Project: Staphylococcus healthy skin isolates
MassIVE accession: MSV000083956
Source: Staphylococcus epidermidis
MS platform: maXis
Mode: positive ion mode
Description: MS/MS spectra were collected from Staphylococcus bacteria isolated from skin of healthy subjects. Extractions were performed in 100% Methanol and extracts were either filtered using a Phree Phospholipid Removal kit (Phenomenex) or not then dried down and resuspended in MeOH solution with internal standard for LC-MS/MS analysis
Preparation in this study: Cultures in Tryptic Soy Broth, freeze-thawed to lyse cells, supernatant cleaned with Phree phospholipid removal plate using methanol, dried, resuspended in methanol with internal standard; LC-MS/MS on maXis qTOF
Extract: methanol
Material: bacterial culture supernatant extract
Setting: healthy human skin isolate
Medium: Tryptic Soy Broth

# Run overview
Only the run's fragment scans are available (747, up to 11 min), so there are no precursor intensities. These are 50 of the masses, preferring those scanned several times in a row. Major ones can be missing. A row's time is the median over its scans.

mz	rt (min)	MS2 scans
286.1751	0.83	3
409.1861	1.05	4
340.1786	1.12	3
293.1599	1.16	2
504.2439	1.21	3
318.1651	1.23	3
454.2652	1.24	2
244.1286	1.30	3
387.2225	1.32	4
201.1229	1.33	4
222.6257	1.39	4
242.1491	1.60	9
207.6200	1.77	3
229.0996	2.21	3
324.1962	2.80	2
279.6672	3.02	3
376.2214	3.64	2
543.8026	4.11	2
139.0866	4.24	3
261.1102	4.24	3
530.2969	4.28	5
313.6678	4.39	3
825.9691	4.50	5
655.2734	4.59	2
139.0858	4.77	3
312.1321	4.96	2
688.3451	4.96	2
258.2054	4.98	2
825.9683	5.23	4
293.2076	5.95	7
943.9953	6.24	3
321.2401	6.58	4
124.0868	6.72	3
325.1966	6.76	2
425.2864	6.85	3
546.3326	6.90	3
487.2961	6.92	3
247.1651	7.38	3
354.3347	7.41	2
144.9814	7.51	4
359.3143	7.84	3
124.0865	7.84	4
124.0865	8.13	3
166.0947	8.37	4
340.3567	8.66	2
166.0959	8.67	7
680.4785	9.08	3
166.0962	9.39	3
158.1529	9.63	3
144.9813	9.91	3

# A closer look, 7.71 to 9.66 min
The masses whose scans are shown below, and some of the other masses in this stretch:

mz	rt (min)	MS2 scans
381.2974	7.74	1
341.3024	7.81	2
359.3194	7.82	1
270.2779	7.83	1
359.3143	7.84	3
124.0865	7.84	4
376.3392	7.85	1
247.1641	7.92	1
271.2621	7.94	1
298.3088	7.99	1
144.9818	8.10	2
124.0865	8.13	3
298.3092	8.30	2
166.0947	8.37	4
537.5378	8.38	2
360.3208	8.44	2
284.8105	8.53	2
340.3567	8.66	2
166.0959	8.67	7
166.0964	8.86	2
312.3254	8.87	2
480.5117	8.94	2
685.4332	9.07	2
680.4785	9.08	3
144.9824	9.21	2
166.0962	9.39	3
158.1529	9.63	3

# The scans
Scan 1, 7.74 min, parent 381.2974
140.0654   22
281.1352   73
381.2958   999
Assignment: Ion formula C21H42NaO4+; adduct and structure open. Another ion of the same compound would help confirm this.

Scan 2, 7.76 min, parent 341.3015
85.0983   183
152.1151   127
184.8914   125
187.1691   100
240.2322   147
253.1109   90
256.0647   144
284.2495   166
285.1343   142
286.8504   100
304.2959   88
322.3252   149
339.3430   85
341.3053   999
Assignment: Tentative composition C21H41O3+. This scan alone may not settle the call.

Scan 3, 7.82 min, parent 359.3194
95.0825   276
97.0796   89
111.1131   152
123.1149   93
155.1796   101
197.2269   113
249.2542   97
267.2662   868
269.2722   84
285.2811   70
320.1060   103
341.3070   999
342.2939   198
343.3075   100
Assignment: Losses from the precursor: NH3 to 342.2939, H2O to 341.3070. By mass alone: 155.1796 C11H23+.

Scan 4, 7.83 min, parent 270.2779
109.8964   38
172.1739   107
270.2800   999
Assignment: Tentative composition C17H36NO+. This scan alone may not settle the call.

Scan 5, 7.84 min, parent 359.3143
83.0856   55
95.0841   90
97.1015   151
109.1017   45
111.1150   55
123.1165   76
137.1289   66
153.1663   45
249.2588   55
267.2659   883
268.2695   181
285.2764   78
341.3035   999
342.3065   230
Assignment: Probably MG 18:0, C21H42O4, as [M+H]+. (p = 0.76).
Peak assignments: 83.0856 C6H11+; 95.0841 C7H11+; 97.1015 C7H13+; 109.1017 C8H13+; 111.1150 C8H15+; 123.1165 C9H15+; 249.2588 C18H33+; 267.2659 C18H35O+; 285.2764 C18H37O2+; 341.3035 C21H41O3+

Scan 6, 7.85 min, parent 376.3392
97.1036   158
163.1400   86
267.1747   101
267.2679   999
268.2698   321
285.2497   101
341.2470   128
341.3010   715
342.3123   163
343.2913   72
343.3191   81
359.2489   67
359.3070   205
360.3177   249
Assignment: Elutes with scan 5, and together they fit one molecule, C21H42O4, as [M+H]+ there and [M+NH4]+ here. A weak lead: MG 18:0, C21H42O4, [M+NH4]+. This scan alone may not settle the call. (p = 0.51).
Peak assignments: 267.2679 C18H35O+; 341.3010 C21H41O3+

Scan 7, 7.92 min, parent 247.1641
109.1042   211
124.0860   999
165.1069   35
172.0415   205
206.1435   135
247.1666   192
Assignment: Tentative composition C12H19N6+. This scan alone may not settle the call. (p = 0.90).
Peak assignments: 124.0860 C6H10N3+; 247.1666 precursor

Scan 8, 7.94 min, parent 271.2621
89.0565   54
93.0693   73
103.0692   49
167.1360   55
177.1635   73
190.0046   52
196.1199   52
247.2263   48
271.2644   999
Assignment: Tentative composition C17H35O2+. This scan alone may not settle the call.

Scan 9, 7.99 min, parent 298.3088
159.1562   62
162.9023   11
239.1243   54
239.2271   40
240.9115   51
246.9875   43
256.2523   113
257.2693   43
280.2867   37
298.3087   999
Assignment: Tentative composition C19H40NO+. This scan alone may not settle the call.

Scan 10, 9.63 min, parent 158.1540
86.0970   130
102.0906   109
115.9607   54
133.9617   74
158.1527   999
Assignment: C9H20NO+; most likely C9H19NO as [M+H]+. No structure assigned. (p = 0.91).
Peak assignments: 86.0970 C5H12N+; 102.0906 C5H12NO+; 158.1527 precursor

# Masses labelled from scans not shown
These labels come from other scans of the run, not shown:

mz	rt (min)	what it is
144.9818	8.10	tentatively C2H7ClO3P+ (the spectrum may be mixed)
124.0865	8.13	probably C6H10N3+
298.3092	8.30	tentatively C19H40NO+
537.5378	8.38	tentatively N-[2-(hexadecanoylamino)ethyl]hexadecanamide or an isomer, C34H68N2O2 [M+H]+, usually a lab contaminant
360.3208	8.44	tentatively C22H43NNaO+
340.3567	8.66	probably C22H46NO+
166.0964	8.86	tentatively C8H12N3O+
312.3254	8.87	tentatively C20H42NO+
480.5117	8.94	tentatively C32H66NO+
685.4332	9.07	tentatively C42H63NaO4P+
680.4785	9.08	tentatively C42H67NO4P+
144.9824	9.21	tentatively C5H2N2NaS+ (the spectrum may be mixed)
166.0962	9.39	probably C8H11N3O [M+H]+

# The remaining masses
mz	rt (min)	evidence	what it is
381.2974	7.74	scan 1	probably C21H42NaO4+
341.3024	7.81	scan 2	tentatively C21H41O3+
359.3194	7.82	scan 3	unlabelled
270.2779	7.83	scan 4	tentatively C17H36NO+
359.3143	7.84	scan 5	likely MG 18:0, C21H42O4 [M+H]+
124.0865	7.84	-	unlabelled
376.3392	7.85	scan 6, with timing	probably [M+NH4]+ of the molecule that gives 359.3143 (likely MG 18:0)
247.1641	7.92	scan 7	tentatively C12H19N6+
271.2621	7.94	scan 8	tentatively C17H35O2+
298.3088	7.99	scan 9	tentatively C19H40NO+
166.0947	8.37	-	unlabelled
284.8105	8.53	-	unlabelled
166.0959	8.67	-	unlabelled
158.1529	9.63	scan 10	probably C9H19NO [M+H]+

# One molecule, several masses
- At 7.84 min, 2 masses probably come from one molecule, likely MG 18:0 (C21H42O4): 359.3143 [M+H]+ and 376.3392 [M+NH4]+.